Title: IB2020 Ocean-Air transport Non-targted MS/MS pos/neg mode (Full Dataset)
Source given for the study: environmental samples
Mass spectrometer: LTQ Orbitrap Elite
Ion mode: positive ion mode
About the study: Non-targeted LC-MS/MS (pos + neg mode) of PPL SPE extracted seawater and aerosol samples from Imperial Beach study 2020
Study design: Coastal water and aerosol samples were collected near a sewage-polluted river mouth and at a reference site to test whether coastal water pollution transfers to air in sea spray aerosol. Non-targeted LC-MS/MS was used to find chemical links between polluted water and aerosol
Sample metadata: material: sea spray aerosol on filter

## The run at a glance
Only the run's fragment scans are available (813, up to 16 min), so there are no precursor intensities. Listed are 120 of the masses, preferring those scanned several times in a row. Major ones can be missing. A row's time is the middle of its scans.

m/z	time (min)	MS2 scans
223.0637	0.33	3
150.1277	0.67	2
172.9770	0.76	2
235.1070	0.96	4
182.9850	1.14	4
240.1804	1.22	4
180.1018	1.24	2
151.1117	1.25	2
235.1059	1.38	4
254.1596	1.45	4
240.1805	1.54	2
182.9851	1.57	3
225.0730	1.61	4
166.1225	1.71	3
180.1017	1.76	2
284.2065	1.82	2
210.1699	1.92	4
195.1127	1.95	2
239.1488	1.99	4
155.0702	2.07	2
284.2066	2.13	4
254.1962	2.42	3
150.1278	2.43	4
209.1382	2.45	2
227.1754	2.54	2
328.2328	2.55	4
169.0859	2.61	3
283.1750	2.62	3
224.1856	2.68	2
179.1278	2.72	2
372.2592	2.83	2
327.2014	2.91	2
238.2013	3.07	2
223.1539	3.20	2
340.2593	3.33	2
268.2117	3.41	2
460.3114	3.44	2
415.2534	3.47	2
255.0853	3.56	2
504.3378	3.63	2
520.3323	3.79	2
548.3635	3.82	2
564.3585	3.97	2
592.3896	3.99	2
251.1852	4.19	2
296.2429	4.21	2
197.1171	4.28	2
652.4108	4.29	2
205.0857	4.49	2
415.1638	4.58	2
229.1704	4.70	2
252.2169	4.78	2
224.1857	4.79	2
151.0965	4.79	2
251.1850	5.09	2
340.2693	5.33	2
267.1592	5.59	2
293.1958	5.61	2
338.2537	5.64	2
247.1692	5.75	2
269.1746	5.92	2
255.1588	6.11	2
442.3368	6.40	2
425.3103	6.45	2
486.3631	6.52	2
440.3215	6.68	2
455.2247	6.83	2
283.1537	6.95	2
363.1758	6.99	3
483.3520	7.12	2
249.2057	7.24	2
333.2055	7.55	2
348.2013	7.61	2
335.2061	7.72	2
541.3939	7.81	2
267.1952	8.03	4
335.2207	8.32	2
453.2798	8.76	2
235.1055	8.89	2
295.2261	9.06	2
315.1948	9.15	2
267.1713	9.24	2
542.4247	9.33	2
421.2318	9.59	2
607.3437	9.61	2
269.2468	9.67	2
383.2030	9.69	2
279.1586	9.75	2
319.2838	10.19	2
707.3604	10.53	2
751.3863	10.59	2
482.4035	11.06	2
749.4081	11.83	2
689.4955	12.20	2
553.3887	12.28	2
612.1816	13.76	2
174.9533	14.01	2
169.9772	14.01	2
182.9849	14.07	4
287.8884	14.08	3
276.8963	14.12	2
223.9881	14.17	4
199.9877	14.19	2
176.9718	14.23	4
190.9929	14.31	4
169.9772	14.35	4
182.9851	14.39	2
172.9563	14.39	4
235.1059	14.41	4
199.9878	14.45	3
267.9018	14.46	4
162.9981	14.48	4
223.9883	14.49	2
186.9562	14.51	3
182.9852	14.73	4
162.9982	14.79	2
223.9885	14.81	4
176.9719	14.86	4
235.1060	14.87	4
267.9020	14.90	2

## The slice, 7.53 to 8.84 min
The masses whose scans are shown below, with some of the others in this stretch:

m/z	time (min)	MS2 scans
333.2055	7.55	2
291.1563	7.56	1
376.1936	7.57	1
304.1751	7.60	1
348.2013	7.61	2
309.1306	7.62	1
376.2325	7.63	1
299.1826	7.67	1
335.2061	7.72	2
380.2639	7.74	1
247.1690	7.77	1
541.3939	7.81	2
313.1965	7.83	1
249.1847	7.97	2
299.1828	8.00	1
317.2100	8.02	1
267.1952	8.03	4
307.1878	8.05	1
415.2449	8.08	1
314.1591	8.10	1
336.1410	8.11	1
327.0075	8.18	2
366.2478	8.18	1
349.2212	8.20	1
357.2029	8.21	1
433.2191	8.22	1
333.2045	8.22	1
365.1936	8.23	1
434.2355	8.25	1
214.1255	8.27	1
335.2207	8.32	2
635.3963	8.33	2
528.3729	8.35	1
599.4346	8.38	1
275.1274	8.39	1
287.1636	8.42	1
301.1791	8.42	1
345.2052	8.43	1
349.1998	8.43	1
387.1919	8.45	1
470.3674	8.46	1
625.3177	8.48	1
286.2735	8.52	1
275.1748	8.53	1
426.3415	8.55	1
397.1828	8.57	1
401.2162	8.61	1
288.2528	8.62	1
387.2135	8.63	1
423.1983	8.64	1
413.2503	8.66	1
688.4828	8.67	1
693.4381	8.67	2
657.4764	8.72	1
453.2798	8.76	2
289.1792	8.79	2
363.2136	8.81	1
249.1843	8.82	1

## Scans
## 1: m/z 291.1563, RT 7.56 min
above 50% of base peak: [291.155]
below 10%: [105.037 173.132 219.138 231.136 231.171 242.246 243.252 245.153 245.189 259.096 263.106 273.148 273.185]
Neutral losses: C2H4O2 to 231.136. Ion formula probably C15H24NaO4+. This ion alone may not settle the call.

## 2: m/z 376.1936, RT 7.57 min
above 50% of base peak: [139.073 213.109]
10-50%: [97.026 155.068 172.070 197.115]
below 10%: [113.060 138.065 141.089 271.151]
Candidate ion formulas, none certain: C15H31NNaO8+ 0.43.

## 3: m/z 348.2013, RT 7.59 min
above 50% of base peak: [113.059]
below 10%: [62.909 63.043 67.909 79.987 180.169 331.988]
Ion formula probably C16H30NO7+.

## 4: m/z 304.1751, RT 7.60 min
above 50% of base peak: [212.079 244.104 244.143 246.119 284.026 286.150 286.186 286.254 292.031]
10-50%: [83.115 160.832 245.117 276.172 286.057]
Ion formula probably C14H26NO6+. A better scan would help confirm this.

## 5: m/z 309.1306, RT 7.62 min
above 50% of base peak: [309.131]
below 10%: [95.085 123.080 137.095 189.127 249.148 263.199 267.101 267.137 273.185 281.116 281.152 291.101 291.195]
Ion formula probably C14H22NaO6+. This ion alone may not settle the call.

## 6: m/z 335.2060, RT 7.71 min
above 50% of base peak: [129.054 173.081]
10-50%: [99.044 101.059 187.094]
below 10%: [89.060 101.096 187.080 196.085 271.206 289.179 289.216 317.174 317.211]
Likely formula C16H30O7 ([M+H]+, ion C16H31O7+).
Structure candidates for C16H30O7 [M+H]+, most likely first: CCCCOCCOCCOCCOC(=O)CCCC(=O)OC (in silico): 0.15; something else: 0.85

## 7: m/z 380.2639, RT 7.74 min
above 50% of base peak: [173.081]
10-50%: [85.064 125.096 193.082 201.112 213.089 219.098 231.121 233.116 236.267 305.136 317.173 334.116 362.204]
The ion is C18H38NO7+. A better scan would help confirm this.

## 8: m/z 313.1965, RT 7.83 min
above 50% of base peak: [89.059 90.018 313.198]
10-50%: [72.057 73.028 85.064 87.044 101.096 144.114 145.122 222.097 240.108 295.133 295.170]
Fragments with one fitting formula: 145.122 C8H17O2+, 101.096 C6H13O+, 89.059 C4H9O2+, 87.044 C4H7O2+, 85.064 C5H9O+. Commonly read as 89.059 (polyethylene glycol unit), though other structures fit.

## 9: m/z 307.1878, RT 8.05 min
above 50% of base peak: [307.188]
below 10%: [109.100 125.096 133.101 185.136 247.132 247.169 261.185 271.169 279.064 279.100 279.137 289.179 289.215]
The ion is C16H28NaO4+. A better scan would help confirm this.

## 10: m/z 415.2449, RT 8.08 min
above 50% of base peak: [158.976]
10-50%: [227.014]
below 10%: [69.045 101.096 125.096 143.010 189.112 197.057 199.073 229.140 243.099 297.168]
The ion is C18H40O8P+. A better scan would help confirm this.

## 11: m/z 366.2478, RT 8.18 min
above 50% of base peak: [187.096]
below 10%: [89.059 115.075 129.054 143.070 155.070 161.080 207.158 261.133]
Likely formula C17H32O7 ([M+NH4]+, ion C17H36NO7+).
Structure candidates for C17H32O7 [M+NH4]+, most likely first: CCCCOCCOCCOCCOC(=O)CCCCC(=O)OC (in silico): 0.15; something else: 0.85

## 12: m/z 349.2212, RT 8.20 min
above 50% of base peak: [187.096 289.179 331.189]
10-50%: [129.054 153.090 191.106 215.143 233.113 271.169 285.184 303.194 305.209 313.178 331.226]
Fragments with one fitting formula: 129.054 C6H9O3+.

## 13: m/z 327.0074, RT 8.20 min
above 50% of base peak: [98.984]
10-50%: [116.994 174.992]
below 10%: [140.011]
Ion formula probably C9H19Cl3O4P+.

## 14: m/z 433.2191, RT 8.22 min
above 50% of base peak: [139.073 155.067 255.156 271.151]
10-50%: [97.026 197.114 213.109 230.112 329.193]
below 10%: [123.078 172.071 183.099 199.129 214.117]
Ion formula probably C22H34NaO7+.

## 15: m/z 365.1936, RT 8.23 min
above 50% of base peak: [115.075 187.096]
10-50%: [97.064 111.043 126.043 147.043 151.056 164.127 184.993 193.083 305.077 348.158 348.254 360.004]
Ion formula probably C18H30NaO6+. A better scan would help confirm this.

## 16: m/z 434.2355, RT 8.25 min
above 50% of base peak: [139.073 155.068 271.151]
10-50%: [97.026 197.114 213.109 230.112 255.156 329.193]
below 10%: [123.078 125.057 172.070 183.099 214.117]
The ion is C18H37NNaO9+. This ion alone may not settle the call.

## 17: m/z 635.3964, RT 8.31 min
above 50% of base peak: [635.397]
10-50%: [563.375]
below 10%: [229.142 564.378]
Likely formula C30H60O12 ([M+Na]+, ion C30H60NaO12+). This ion alone may not settle the call.

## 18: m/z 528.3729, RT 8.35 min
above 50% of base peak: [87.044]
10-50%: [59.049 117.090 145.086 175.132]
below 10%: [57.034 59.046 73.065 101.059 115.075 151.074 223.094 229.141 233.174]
Fragment formulas: 175.132 C9H19O3+, 145.086 C7H13O3+, 117.090 C6H13O2+, 101.059 C5H9O2+, 87.044 C4H7O2+, 59.049 C3H7O+. Likely formula C25H50O10 ([M+NH4]+, ion C25H54NO10+).

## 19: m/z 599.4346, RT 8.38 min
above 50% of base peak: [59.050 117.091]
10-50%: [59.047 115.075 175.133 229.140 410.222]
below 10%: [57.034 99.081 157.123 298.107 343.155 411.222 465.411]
Tentatively PPG (10), CC(O)COC(C)COC(C)COC(C)COC(C)COC(C)COC(C)COC(C)COC(C)COC(C)CO (C30H62O11, [M+H]+). Class: Organooxygen compounds. A better scan would help confirm this.
Structure candidates for C30H62O11 [M+H]+, most likely first: PPG (10), CC(O)COC(C)COC(C)COC(C)COC(C)COC(C)COC(C)COC(C)COC(C)COC(C)CO: 0.56; CC(O)COC(C)COC(C)COC(C)COC(C)COCC(C)OCC(C)OCC(C)OCC(C)OCC(C)O: 0.14; something else: 0.30

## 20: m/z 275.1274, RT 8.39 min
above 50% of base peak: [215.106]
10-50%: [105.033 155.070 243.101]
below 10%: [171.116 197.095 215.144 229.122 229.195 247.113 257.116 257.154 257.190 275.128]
Fragments: 215.106 C14H15O2+, 155.070 C8H11O3+. The ion is C16H19O4+.

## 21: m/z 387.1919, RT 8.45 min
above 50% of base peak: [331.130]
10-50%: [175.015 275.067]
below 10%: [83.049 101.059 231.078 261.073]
Neutral losses: C4H8 to 331.130. Ion formula probably C21H27N2O5+. A better scan would help confirm this.

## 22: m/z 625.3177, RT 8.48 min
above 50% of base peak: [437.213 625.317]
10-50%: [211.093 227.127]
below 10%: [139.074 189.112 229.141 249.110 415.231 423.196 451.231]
Ion formula probably C30H50NaO12+.

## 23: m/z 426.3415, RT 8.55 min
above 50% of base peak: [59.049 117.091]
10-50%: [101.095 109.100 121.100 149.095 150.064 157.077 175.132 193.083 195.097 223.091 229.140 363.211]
The ion is C21H48NO7+. A better scan would help confirm this.

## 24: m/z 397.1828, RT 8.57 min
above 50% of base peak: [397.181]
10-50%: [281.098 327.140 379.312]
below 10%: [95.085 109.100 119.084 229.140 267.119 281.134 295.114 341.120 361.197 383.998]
Neutral losses: C4H8 to 341.120. Assigned product ions: 341.120 C14H22NaO8+, 327.140 C14H24NaO7+, 295.114 C13H20NaO6+, 281.098 C12H18NaO6+. Ion formula probably C18H30NaO8+.

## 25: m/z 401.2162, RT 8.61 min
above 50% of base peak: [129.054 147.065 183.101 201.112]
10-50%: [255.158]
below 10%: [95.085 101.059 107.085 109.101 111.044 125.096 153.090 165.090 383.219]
The ion is C20H33O8+.

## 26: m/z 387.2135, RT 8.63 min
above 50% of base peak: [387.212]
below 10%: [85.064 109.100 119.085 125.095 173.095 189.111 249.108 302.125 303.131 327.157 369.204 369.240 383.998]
Ion formula probably C21H32NaO5+.
Structure candidates for C21H32O5 [M+Na]+, most likely first: Tetrahydrocortisone, CC12CCC(O)CC1CCC1C2C(=O)CC2(C)C1CCC2(O)C(=O)CO: 0.26; COC(=O)C1(C)CCCC2(C)C3CC4OOC3(C=C4C(C)(C)O)CCC12: 0.06; C=CC1(C)CCC2C3(C)CCC(=O)C(C)(C)C3CC(OC(C)=O)C2(O)O1: 0.04; something else: 0.64

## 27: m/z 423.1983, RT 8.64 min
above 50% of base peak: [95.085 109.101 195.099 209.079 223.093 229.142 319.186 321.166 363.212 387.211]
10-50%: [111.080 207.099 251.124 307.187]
Assigned product ions: 223.093 C10H16NaO4+, 209.079 C9H14NaO4+. Ion formula probably C20H32NaO8+.

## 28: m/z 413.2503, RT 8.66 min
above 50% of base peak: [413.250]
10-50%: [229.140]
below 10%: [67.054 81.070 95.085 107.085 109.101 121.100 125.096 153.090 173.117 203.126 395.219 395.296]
Fragments with one fitting formula: 173.117 C9H17O3+, 125.096 C8H13O+, 109.101 C8H13+, 95.085 C7H11+, 81.070 C6H9+. Candidate ion formulas, none certain: C20H38NaO7+ 0.16.

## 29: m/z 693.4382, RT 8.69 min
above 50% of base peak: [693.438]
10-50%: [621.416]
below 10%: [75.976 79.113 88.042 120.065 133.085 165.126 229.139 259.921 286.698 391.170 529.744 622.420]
Peaks explained: 621.416 C30H62NaO11+, 165.126 C11H17O+. Ion formula probably C33H66NaO13+.
Structure candidates for C33H66O13 [M+Na]+, most likely first: CCCCCCCCCCOCCOCCOCCOCCOCCOCCOCCOCCOCCOCCOCCC(=O)O: 0.46; something else: 0.54

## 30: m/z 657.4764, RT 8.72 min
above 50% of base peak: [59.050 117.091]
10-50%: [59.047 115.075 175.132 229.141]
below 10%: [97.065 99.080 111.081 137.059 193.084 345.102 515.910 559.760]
Assigned product ions: 175.132 C9H19O3+, 117.091 C6H13O2+, 115.075 C6H11O2+, 99.080 C6H11O+, 97.065 C6H9O+, 59.050 C3H7O+. Likely PPG (11), CC(O)COC(C)COC(C)COC(C)COC(C)COC(C)COC(C)COC(C)COC(C)COC(C)COC(C)CO (C33H68O12, [M+H]+).
Structure candidates for C33H68O12 [M+H]+, most likely first: PPG (11), CC(O)COC(C)COC(C)COC(C)COC(C)COC(C)COC(C)COC(C)COC(C)COC(C)COC(C)CO: 0.84; something else: 0.16

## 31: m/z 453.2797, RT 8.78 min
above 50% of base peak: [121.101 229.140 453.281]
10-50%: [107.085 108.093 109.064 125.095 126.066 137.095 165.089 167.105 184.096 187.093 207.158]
Fragments with one fitting formula: 121.101 C9H13+, 107.085 C8H11+.

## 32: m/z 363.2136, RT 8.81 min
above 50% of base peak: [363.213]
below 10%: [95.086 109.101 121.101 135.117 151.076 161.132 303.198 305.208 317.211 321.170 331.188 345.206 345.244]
Neutral losses: CH4O to 331.188. Assigned ions: 331.188 C18H28NaO4+, 305.208 C17H30NaO3+, 135.117 C10H15+, 121.101 C9H13+, 109.101 C8H13+, 95.086 C7H11+. Ion formula probably C19H32NaO5+.

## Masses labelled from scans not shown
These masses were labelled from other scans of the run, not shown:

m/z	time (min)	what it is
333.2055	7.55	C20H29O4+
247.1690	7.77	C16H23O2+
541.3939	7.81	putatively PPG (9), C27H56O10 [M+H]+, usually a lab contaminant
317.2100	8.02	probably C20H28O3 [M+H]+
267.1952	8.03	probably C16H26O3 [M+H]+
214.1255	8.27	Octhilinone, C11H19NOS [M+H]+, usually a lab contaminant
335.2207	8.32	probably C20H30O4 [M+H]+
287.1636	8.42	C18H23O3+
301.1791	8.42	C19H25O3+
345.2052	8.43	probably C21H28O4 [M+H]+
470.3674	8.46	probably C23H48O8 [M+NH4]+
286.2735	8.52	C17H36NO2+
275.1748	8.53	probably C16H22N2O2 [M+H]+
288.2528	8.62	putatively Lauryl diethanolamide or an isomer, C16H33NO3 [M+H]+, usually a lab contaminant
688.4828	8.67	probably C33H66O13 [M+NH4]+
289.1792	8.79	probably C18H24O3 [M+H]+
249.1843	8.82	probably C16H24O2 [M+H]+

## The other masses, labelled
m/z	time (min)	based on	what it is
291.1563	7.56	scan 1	tentatively C15H24NaO4+
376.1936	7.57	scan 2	unknown
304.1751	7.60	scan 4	tentatively C14H26NO6+
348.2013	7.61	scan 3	tentatively C16H30NO7+
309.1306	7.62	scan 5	tentatively C14H22NaO6+
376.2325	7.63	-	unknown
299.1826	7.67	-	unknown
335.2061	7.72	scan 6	probably C16H30O7 [M+H]+
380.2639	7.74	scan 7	probably C18H38NO7+
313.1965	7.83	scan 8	unknown
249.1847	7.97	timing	probably [M+H-H2O]+ of the molecule that gives 267.1952 (C16H26O3)
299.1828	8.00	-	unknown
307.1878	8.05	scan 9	probably C16H28NaO4+
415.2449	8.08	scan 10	probably C18H40O8P+
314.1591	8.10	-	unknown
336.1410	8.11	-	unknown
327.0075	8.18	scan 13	tentatively C9H19Cl3O4P+
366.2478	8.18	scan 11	probably C17H32O7 [M+NH4]+
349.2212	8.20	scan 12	unknown
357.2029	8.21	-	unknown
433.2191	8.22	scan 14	tentatively C22H34NaO7+
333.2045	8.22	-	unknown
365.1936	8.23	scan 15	tentatively C18H30NaO6+
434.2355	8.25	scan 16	probably C18H37NNaO9+
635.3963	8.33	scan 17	probably C30H60O12 [M+Na]+
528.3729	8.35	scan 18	probably C25H50O10 [M+NH4]+
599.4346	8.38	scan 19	tentatively PPG (10), C30H62O11 [M+H]+, usually a lab contaminant
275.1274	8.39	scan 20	C16H19O4+
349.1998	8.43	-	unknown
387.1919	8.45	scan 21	tentatively C21H27N2O5+
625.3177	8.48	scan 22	tentatively C30H50NaO12+
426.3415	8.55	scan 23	probably C21H48NO7+
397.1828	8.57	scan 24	tentatively C18H30NaO8+
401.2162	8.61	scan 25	C20H33O8+
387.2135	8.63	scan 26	tentatively C21H32NaO5+
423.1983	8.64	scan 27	tentatively C20H32NaO8+
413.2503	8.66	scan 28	unknown
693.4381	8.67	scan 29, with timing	probably [M+Na]+ of the molecule that gives 688.4828 (C33H66O13)
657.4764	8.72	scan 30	likely PPG (11), C33H68O12 [M+H]+, usually a lab contaminant
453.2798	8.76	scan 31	unknown
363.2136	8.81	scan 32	tentatively C19H32NaO5+

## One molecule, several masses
- At 8.03 min, 2 masses probably come from one molecule, C16H26O3: 267.1952 [M+H]+ and 249.1847 [M+H-H2O]+.
- At 8.67 min, 2 masses probably come from one molecule, C33H66O13: 688.4828 [M+NH4]+ and 693.4381 [M+Na]+.